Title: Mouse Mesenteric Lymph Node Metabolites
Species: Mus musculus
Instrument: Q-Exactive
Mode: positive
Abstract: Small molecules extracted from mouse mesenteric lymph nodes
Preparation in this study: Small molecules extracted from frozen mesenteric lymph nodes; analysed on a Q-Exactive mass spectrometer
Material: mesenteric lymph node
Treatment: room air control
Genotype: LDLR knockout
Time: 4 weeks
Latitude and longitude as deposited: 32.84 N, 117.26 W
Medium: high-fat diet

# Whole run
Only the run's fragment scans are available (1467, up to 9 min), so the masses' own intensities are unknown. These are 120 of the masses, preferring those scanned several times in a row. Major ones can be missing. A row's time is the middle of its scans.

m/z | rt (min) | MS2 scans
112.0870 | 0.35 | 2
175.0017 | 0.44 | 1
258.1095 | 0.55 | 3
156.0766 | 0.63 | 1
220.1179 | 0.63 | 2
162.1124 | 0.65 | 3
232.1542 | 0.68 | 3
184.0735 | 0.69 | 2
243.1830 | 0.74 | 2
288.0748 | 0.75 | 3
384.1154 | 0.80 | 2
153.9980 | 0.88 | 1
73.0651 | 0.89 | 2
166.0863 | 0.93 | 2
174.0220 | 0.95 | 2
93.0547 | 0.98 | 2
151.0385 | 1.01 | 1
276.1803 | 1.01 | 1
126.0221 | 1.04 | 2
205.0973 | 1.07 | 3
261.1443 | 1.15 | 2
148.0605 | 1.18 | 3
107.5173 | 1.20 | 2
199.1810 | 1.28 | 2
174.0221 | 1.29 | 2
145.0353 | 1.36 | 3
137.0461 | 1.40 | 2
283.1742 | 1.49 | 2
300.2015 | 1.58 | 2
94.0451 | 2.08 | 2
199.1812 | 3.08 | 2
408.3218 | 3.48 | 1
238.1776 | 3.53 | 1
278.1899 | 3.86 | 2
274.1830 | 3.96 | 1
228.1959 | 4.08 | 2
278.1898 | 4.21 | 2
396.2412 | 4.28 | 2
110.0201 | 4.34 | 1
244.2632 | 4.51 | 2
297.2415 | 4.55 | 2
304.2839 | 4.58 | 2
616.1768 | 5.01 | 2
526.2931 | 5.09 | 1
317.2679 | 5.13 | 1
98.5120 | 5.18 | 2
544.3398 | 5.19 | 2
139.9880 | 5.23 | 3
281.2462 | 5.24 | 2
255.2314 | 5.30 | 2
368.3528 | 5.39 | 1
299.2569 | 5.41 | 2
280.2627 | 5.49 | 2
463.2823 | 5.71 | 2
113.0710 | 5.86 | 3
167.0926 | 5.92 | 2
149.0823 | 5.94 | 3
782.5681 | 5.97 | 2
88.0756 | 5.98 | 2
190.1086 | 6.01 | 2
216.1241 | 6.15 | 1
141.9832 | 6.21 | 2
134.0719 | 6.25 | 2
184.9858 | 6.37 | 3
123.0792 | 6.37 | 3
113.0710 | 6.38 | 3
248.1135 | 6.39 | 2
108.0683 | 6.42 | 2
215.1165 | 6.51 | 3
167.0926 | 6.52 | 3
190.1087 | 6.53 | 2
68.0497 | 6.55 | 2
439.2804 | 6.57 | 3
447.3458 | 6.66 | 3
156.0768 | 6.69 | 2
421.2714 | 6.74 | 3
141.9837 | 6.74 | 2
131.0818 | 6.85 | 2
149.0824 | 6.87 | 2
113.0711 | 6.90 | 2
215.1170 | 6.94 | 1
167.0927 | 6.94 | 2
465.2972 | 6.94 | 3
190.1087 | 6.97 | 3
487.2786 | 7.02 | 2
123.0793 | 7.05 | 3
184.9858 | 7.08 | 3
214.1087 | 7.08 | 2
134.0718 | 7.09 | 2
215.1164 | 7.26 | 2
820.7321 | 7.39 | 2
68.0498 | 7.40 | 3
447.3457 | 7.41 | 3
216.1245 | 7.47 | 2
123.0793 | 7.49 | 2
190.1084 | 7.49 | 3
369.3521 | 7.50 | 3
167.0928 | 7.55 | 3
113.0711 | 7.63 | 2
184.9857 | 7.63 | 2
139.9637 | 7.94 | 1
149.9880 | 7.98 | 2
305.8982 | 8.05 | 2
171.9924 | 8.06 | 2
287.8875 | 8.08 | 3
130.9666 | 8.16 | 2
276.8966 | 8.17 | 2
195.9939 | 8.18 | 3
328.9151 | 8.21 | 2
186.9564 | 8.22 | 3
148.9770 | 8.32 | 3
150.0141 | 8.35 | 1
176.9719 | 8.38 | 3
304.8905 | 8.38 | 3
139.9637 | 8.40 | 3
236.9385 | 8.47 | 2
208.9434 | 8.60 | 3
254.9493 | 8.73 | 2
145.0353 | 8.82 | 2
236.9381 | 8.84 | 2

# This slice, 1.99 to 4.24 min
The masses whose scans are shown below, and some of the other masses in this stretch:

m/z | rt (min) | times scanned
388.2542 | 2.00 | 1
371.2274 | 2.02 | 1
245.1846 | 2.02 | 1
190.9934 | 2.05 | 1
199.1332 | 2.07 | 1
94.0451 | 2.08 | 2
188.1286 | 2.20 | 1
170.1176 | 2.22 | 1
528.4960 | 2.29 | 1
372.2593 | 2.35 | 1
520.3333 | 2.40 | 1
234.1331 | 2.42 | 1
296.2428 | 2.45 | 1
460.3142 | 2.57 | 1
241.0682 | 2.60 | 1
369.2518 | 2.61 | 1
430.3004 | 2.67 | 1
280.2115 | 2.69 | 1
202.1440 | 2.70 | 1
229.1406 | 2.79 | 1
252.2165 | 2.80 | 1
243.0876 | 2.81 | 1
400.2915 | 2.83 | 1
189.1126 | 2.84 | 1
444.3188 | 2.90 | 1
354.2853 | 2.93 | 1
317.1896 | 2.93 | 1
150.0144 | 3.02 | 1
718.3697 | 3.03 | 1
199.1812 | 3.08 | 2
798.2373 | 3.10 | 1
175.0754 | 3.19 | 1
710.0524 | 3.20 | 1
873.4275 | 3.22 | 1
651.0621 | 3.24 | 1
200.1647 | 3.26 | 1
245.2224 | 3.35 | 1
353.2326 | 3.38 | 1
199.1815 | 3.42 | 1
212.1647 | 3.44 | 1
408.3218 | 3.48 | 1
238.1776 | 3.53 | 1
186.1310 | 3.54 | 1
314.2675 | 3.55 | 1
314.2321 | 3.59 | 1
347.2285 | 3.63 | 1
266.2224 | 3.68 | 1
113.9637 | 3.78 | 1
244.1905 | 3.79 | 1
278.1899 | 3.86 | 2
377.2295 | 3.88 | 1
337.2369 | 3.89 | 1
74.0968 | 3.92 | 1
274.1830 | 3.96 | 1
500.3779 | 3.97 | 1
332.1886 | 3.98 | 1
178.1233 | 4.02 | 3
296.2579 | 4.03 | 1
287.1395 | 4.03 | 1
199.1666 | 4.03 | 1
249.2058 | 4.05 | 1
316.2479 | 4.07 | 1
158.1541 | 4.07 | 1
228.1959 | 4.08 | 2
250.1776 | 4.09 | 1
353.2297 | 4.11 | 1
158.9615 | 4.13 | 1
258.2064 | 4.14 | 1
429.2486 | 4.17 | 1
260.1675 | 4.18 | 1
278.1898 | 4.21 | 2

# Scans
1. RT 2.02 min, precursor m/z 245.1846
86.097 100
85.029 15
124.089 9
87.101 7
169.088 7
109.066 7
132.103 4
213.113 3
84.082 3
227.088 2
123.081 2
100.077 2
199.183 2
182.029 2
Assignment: C12H24N2O3, [M+H]+: Leucylleucine or an isomer (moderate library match). CC(C)CC(N)C(=O)NC(CC(C)C)C(=O)O The spectrum does not separate it from H-Leu-Ile-OH (CCC(C)C(NC(=O)C(N)CC(C)C)C(=O)O). Class: Organic acids and derivatives / Carboxylic acids and derivatives.
Fragment ions:
132.103 C6H14NO2+ (loss of C6H11NO)
86.097 C5H12N+ (loss of C7H13NO3)
84.082 C5H10N+ (loss of C7H15NO3)

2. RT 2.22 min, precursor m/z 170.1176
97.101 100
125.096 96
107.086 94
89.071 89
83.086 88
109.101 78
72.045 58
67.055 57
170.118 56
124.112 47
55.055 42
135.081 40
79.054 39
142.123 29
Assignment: The ion is C9H16NO2+. Confidence 1.00.
Fragment ions:
170.118 C9H16NO2+ precursor
142.123 C8H16NO+ (loss of CO)
135.081 C9H11O+ (loss of H2O + NH3)
125.096 C8H13O+ (loss of CH3NO)
124.112 C8H14N+ (loss of CH2O2)
109.101 C8H13+ (loss of CH3NO2)
107.086 C8H11+ (loss of CH5NO2)
97.101 C7H13+ (loss of C2H3NO2)
83.086 C6H11+ (loss of C3H5NO2)
79.054 C6H7+ (loss of C3H9NO2)
72.045 C3H6NO+ (loss of C6H10O)
67.055 C5H7+ (loss of C4H9NO2)
55.055 C4H7+ (loss of C5H9NO2)

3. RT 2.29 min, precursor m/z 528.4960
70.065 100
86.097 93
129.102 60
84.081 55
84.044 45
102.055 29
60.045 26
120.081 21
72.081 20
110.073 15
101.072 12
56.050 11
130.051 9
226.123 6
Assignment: By mass alone: 120.081 C8H10N+, 102.055 C4H8NO2+, 101.072 C4H9N2O+, 86.097 C5H12N+, 84.081 C5H10N+, 84.044 C4H6NO+, 72.081 C4H10N+, 70.065 C4H8N+, 60.045 C2H6NO+, 56.050 C3H6N+. Commonly read as 120.081 (phenylalanine immonium), 86.097 (leucine or isoleucine immonium), 84.081 (lysine or pipecolate immonium), though other structures fit.

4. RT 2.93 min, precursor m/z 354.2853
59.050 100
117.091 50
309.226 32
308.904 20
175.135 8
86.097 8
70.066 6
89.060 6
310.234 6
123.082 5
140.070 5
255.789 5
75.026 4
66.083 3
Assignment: Ion C17H40NO6+, likely [M+NH4]+ of C17H36O6; structure open. Confidence 0.95. Class: Organooxygen compounds.
Structure candidates for C17H36O6 [M+NH4]+, most likely first:
CCOCC(C)OCC(C)OCC(C)OCC(C)OCC(C)O, p=0.46
CCOC(C)COC(C)COC(C)COC(C)COC(C)CO, p=0.29
not listed, p=0.25
Fragment ions:
309.226 C15H33O6+ (loss of C2H7N)
117.091 C6H13O2+
89.060 C4H9O2+
59.050 C3H7O+

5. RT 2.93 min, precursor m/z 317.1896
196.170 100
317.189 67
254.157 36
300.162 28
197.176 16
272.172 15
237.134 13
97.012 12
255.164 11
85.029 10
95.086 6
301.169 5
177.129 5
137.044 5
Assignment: Ion C15H29N2O3S+, likely [M+H]+ of C15H28N2O3S; structure open. Confidence 0.75. Class: Carboxylic acids and derivatives.
Fragment ions:
317.189 C15H29N2O3S+ precursor
300.162 C15H26NO3S+ (loss of NH3)
254.157 C14H24NOS+ (loss of CH5NO2)
196.170 C12H22NO+ (loss of C3H7NO2S)
97.012 C5H5S+
95.086 C7H11+
85.029 C4H5O2+

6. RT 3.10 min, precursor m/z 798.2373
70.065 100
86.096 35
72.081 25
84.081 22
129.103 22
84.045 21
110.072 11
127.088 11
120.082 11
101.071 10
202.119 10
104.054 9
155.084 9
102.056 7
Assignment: By mass alone: 101.071 C4H9N2O+, 86.096 C5H12N+, 84.081 C5H10N+, 84.045 C4H6NO+, 72.081 C4H10N+, 70.065 C4H8N+. Commonly read as 86.096 (leucine or isoleucine immonium), 84.081 (lysine or pipecolate immonium), 84.045 (glutamate or glutamine fragment), though other structures fit.

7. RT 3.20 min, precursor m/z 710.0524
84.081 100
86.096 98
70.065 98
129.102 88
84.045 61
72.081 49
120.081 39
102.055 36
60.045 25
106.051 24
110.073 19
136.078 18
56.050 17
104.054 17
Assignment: By mass alone: 120.081 C8H10N+, 102.055 C4H8NO2+, 86.096 C5H12N+, 84.081 C5H10N+, 84.045 C4H6NO+, 72.081 C4H10N+, 70.065 C4H8N+, 60.045 C2H6NO+, 56.050 C3H6N+. Commonly read as 120.081 (phenylalanine immonium), 86.096 (leucine or isoleucine immonium), 84.081 (lysine or pipecolate immonium), though other structures fit.

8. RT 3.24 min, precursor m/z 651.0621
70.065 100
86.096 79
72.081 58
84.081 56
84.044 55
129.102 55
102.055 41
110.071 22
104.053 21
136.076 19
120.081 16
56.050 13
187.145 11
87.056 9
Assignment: By mass alone: 120.081 C8H10N+, 102.055 C4H8NO2+, 87.056 C3H7N2O+, 86.096 C5H12N+, 84.081 C5H10N+, 84.044 C4H6NO+, 72.081 C4H10N+, 70.065 C4H8N+, 56.050 C3H6N+. Commonly read as 120.081 (phenylalanine immonium), 86.096 (leucine or isoleucine immonium), 84.081 (lysine or pipecolate immonium), though other structures fit.

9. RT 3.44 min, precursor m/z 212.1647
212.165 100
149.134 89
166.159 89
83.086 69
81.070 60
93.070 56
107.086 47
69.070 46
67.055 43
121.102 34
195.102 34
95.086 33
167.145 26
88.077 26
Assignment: The ion is C12H22NO2+. Confidence 1.00.
Structure candidates, most likely first:
azacyclotridecane-2,13-dione, O=C1CCCCCCCCCCC(=O)N1 as [M+H]+, p=0.16
12-amino-12-oxododecanoic acid, NC(=O)CCCCCCCCCCC(=O)O as [M+H-H2O]+ (in silico), p=0.09
not listed, p=0.75
Fragment ions:
212.165 C12H22NO2+ precursor
166.159 C11H20N+ (loss of CH2O2)
121.102 C9H13+ (loss of C3H9NO2)
107.086 C8H11+ (loss of C4H11NO2)
95.086 C7H11+ (loss of C5H11NO2)
93.070 C7H9+ (loss of C5H13NO2)
88.077 C4H10NO+ (loss of C8H12O)
83.086 C6H11+ (loss of C6H11NO2)
81.070 C6H9+ (loss of C6H13NO2)
69.070 C5H9+ (loss of C7H13NO2)
67.055 C5H7+ (loss of C7H15NO2)

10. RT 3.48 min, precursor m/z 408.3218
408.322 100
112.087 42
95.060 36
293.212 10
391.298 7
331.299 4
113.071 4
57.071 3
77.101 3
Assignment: Ion C23H42N3O3+, likely [M+H]+ of C23H41N3O3; structure open. Confidence 0.80. Class: Fatty Acyls.
Structure candidates for C23H41N3O3 [M+H]+, most likely first:
O=C(O)CCCCCCCCCCCCCCCCC(=O)NCCc1cnc[nH]1 (in silico), p=0.11
CCCCCCCCCCCCCCCCC(=O)NC(Cc1ncc[nH]1)C(=O)O, p=0.09
2-(heptadecanoylamino)-3-(1H-imidazol-5-yl)propanoic acid, CCCCCCCCCCCCCCCCC(=O)NC(Cc1cnc[nH]1)C(=O)O (in silico), p=0.03
not listed, p=0.77
Fragment ions:
408.322 C23H42N3O3+ precursor
391.298 C23H39N2O3+ (loss of NH3)
293.212 C18H29O3+ (loss of C5H13N3)
113.071 C5H9N2O+
112.087 C5H10N3+
95.060 C5H7N2+
57.071 C4H9+

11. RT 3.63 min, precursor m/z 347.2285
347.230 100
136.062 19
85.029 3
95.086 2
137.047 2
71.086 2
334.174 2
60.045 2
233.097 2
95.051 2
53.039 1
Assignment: By mass alone: 95.086 C7H11+, 85.029 C4H5O2+, 71.086 C5H11+, 60.045 C2H6NO+, 53.039 C4H5+.

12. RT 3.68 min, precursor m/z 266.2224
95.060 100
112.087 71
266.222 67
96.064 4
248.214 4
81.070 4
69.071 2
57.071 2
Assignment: Ion C15H28N3O+, likely [M+H]+ of C15H27N3O; structure open. Confidence 1.00. Class: Fatty Acyls.
Fragment ions:
266.222 C15H28N3O+ precursor
112.087 C5H10N3+ (loss of C10H18O)
95.060 C5H7N2+ (loss of C10H21NO)

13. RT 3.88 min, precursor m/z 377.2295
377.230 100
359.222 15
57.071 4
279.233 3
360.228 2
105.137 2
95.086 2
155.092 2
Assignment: [M+Na]+ of C20H34O5; best candidate, uncertain: dinoprost, CCCCCC(O)C=CC1C(O)CC(O)C1CC=CCCCC(=O)O. Confidence 0.54.
Structure candidates for C20H34O5 [M+Na]+, most likely first:
dinoprost, CCCCCC(O)C=CC1C(O)CC(O)C1CC=CCCCC(=O)O, p=0.54
Prostaglandin H1, CCCCCC(O)C=CC1C2CC(OO2)C1CCCCCCC(=O)O, p=0.08
5-F2c-IsoP, CCCCCC=CCC1C(O)CC(O)C1C=CC(O)CCCC(=O)O, p=0.05
not listed, p=0.33
Fragment ions:
377.230 C20H34NaO5+ precursor
359.222 C20H32NaO4+ (loss of H2O)
279.233 C18H31O2+ (loss of C2H3NaO3)
95.086 C7H11+
57.071 C4H9+

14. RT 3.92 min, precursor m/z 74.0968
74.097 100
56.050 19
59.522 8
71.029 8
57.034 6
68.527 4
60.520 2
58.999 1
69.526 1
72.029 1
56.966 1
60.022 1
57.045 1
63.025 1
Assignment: Best ion formula, uncertain: C4H12N+.

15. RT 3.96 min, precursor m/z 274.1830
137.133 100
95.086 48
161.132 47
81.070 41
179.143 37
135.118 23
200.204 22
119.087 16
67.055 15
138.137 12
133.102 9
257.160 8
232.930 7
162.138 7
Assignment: The ion is C14H28NO2S+. Confidence 0.96.
Fragment ions:
179.143 C12H19O+
161.132 C12H17+
137.133 C10H17+ (loss of C4H11NO2S)
133.102 C10H13+
95.086 C7H11+ (loss of C7H17NO2S)
81.070 C6H9+ (loss of C8H19NO2S)
67.055 C5H7+

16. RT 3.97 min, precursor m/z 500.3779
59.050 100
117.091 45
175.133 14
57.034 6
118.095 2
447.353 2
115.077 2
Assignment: Likely PPG (8), CC(O)COC(C)COC(C)COC(C)COC(C)COC(C)COC(C)COC(C)CO (C24H50O9, [M+NH4]+). Confidence 0.72. Class: Organooxygen compounds.
Structure candidates for C24H50O9 [M+NH4]+, most likely first:
PPG (8), CC(O)COC(C)COC(C)COC(C)COC(C)COC(C)COC(C)COC(C)CO, p=0.72
CC(O)COC(C)COC(C)COC(C)COCC(C)OCC(C)OCC(C)OCC(C)O, p=0.06
not listed, p=0.22
Fragment ions:
175.133 C9H19O3+
117.091 C6H13O2+
59.050 C3H7O+
57.034 C3H5O+

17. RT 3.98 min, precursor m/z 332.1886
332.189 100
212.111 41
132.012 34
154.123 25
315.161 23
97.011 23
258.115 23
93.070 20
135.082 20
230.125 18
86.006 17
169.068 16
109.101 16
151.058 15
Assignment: Ion C16H30NO4S+, likely [M+H]+ of C16H29NO4S; structure open. Confidence 0.83. Class: Carboxylic acids and derivatives.
Structure candidates for C16H29NO4S [M+H]+, most likely first:
CCCCOC(=O)CCCCCCCC1NC(C(=O)O)CS1 (in silico), p=0.15
not listed, p=0.85
Fragment ions:
332.189 C16H30NO4S+ precursor
315.161 C16H27O4S+ (loss of NH3)
258.115 C12H20NO3S+ (loss of C4H10O)
212.111 C11H18NOS+ (loss of C5H12O3)
169.068 C9H13OS+ (loss of C7H17NO3)
154.123 C9H16NO+ (loss of C7H14O3S)
151.058 C9H11S+
132.012 C4H6NO2S+
109.101 C8H13+
97.011 C5H5S+
93.070 C7H9+
86.006 C3H4NS+

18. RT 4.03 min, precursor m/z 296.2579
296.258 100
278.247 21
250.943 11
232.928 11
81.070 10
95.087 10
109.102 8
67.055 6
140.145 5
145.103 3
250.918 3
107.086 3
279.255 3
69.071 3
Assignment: The ion is C18H34NO2+. Confidence 0.95.
Structure candidates for C18H33NO2 [M+H]+, most likely first:
18-aminooctadeca-9,12-dienoic acid, NCCCCCC=CCC=CCCCCCCCC(=O)O, p=0.10
CCCCCCC1=NC(CCCCCCCC(=O)O)CC1 (in silico), p=0.04
not listed, p=0.86
Fragment ions:
296.258 C18H34NO2+ precursor
278.247 C18H32NO+ (loss of H2O)
107.086 C8H11+ (loss of C10H23NO2)
95.087 C7H11+
81.070 C6H9+
69.071 C5H9+
67.055 C5H7+

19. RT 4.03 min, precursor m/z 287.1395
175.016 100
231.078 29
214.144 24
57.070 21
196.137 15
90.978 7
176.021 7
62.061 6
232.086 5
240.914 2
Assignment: Ion C14H24O4P+, likely [M+H]+ of C14H23O4P; structure open. This scan alone may not settle the call. Confidence 0.85.
Fragment ions:
231.078 C10H16O4P+ (loss of C4H8)
175.016 C6H8O4P+ (loss of C8H16)
57.070 C4H9+

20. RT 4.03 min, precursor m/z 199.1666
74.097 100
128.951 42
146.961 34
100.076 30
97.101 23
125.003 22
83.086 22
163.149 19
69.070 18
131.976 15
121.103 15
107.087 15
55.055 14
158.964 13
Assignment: Unknown.

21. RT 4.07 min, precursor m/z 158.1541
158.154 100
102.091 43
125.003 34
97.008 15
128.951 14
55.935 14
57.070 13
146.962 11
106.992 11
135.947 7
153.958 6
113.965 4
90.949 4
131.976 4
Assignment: Ion C9H20NO+, likely [M+H]+ of C9H19NO; structure open.

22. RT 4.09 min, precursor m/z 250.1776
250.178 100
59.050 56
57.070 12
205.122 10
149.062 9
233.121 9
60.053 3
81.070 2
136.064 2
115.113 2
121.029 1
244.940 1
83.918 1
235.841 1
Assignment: [M+Na]+ of C13H25NO2; a weak lead is 13-aminotridec-8-enoic acid, NCCCCC=CCCCCCCC(=O)O or something close to it. Confidence 0.61. Class: Fatty Acyls. Another ion of the same compound would help confirm this.
Fragment ions:
250.178 C13H25NNaO2+ precursor
59.050 C3H7O+ (loss of C10H18NNaO)
57.070 C4H9+ (loss of C9H16NNaO2)

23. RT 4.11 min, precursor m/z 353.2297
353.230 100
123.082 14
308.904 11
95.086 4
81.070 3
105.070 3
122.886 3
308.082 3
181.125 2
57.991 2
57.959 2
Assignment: By mass alone: 105.070 C8H9+, 95.086 C7H11+, 81.070 C6H9+.

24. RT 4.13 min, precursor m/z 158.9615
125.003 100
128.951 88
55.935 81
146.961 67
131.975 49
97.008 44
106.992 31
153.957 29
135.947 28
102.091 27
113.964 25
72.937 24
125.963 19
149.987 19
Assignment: Likely salt cluster ion. Confidence 0.80.

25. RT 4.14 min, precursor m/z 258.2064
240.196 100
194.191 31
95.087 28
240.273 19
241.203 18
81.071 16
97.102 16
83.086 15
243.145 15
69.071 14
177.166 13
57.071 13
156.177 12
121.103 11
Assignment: Ion C14H28NO3+, likely [M+H]+ of C14H27NO3; structure open. Confidence 0.95. Class: Fatty Acyls.
Structure candidates for C14H27NO3 [M+H]+, most likely first:
14-amino-14-oxotetradecanoic acid, NC(=O)CCCCCCCCCCCCC(=O)O (in silico), p=0.16
not listed, p=0.84
Fragment ions:
240.196 C14H26NO2+ (loss of H2O)
194.191 C13H24N+ (loss of CH2O2 + H2O)
97.102 C7H13+ (loss of C7H15NO3)
95.087 C7H11+ (loss of C7H17NO3)
83.086 C6H11+ (loss of C8H17NO3)
81.071 C6H9+ (loss of C8H19NO3)
69.071 C5H9+ (loss of C9H19NO3)
57.071 C4H9+

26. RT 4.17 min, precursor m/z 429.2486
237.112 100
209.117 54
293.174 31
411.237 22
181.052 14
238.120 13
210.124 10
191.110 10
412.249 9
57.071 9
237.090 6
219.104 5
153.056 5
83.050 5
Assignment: Ion C22H37O8+, likely [M+H]+ of C22H36O8; structure open. Confidence 0.90.
Fragment ions:
411.237 C22H35O7+ (loss of H2O)
293.174 C17H25O4+ (loss of C5H12O4)
238.120 C13H18O4+•
237.112 C13H17O4+ (loss of C9H20O4)
209.117 C12H17O3+
83.050 C5H7O+
57.071 C4H9+

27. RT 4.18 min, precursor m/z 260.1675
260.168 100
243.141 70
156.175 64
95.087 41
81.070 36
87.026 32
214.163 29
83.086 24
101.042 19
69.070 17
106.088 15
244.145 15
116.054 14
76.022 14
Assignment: [M+H]+ of C13H25NO2S; best candidate, uncertain: 2-nonyl-1,3-thiazolidine-4-carboxylic acid, CCCCCCCCCC1NC(C(=O)O)CS1. Confidence 0.57. Class: Carboxylic acids and derivatives.
Structure candidates for C13H25NO2S [M+H]+, most likely first:
2-nonyl-1,3-thiazolidine-4-carboxylic acid, CCCCCCCCCC1NC(C(=O)O)CS1, p=0.57
not listed, p=0.43
Fragment ions:
260.168 C13H26NO2S+ precursor
243.141 C13H23O2S+ (loss of NH3)
214.163 C12H24NS+ (loss of CH2O2)
156.175 C10H22N+ (loss of C3H4O2S)
101.042 C5H9S+ (loss of C8H17NO2)
95.087 C7H11+ (loss of C6H15NO2S)
87.026 C4H7S+ (loss of C9H19NO2)
83.086 C6H11+ (loss of C7H15NO2S)
81.070 C6H9+ (loss of C7H17NO2S)
76.022 C2H6NS+ (loss of C11H20O2)
69.070 C5H9+ (loss of C8H17NO2S)

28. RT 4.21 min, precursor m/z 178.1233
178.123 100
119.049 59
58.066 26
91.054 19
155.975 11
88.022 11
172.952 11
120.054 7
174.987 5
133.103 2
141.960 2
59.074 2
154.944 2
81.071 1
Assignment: Tentative formulas, best first: C11H16NO+, score 0.55. Top candidate: [M+H]+ of C11H15NO. Assuming C11H16NO+: fragment formulas: 119.049 C8H7O+, 91.054 C7H7+, 58.066 C3H8N+. Neutral losses: C3H9N to 119.049.

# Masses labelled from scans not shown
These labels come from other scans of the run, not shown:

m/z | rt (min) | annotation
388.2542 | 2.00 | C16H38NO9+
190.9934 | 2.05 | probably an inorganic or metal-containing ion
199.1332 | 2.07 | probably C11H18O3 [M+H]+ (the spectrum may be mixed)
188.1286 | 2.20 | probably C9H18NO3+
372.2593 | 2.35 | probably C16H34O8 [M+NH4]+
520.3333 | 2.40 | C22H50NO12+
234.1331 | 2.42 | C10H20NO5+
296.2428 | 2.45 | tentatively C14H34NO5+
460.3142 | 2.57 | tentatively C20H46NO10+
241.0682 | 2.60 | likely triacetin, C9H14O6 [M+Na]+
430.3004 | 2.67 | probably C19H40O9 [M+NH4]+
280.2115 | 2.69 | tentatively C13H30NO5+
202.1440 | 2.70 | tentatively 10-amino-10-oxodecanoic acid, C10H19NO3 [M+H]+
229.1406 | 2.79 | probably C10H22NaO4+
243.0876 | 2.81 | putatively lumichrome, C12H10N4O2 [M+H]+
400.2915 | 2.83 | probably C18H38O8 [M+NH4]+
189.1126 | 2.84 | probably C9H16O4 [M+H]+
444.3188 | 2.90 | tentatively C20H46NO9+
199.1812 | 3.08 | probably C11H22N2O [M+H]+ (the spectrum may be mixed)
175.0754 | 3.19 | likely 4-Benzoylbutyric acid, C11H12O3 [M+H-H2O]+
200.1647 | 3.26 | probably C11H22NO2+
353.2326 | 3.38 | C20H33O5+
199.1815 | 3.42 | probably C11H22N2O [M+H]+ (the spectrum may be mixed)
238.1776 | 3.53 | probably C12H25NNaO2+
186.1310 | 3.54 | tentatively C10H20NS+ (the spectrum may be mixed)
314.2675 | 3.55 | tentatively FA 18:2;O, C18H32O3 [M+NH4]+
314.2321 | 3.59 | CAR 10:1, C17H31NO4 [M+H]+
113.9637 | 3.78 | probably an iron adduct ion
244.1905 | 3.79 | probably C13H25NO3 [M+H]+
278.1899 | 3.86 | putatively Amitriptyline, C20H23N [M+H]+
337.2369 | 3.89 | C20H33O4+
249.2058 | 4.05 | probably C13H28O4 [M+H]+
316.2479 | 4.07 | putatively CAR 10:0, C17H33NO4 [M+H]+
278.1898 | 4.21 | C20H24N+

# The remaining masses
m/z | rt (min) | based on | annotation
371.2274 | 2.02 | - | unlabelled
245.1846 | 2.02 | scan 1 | tentatively Leucylleucine or an isomer, C12H24N2O3 [M+H]+
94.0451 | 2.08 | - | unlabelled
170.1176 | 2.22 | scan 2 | C9H16NO2+
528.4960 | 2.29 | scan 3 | unlabelled
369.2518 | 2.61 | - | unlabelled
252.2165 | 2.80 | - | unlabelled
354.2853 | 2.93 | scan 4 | probably C17H36O6 [M+NH4]+
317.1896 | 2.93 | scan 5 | probably C15H28N2O3S [M+H]+
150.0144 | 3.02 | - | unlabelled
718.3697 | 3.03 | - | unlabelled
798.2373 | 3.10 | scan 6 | unlabelled
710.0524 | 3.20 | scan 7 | unlabelled
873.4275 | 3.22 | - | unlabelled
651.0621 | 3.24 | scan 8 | unlabelled
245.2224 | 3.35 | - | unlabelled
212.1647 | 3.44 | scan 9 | C12H22NO2+
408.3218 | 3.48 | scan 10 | probably C23H41N3O3 [M+H]+
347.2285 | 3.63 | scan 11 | unlabelled
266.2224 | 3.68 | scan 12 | probably C15H27N3O [M+H]+
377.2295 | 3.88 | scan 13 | tentatively dinoprost, C20H34O5 [M+Na]+
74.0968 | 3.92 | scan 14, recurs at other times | tentatively C4H12N+ (perhaps background, or a peak's tail)
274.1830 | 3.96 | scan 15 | C14H28NO2S+
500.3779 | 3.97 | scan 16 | likely PPG (8), C24H50O9 [M+NH4]+, usually a lab contaminant
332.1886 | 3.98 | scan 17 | probably C16H29NO4S [M+H]+
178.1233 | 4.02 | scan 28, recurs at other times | unlabelled (perhaps background, or a peak's tail)
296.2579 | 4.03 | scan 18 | C18H34NO2+
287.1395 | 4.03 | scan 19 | probably C14H23O4P [M+H]+
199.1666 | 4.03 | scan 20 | unlabelled
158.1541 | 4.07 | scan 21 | probably C9H19NO [M+H]+
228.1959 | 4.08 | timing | probably [M+H]+ of the molecule that gives 250.1776 (tentatively 13-aminotridec-8-enoic acid or an isomer)
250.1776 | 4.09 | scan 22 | tentatively 13-aminotridec-8-enoic acid or an isomer, C13H25NO2 [M+Na]+
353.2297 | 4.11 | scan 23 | unlabelled
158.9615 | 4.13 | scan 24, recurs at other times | probably a salt cluster ion (perhaps background, or a peak's tail)
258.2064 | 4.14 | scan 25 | probably C14H27NO3 [M+H]+
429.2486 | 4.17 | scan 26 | probably C22H36O8 [M+H]+
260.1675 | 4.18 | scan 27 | tentatively 2-nonyl-1,3-thiazolidine-4-carboxylic acid, C13H25NO2S [M+H]+

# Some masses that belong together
- At 4.09 min, 2 masses probably come from one molecule, tentatively 13-aminotridec-8-enoic acid or an isomer (C13H25NO2): 250.1776 [M+Na]+ and 228.1959 [M+H]+.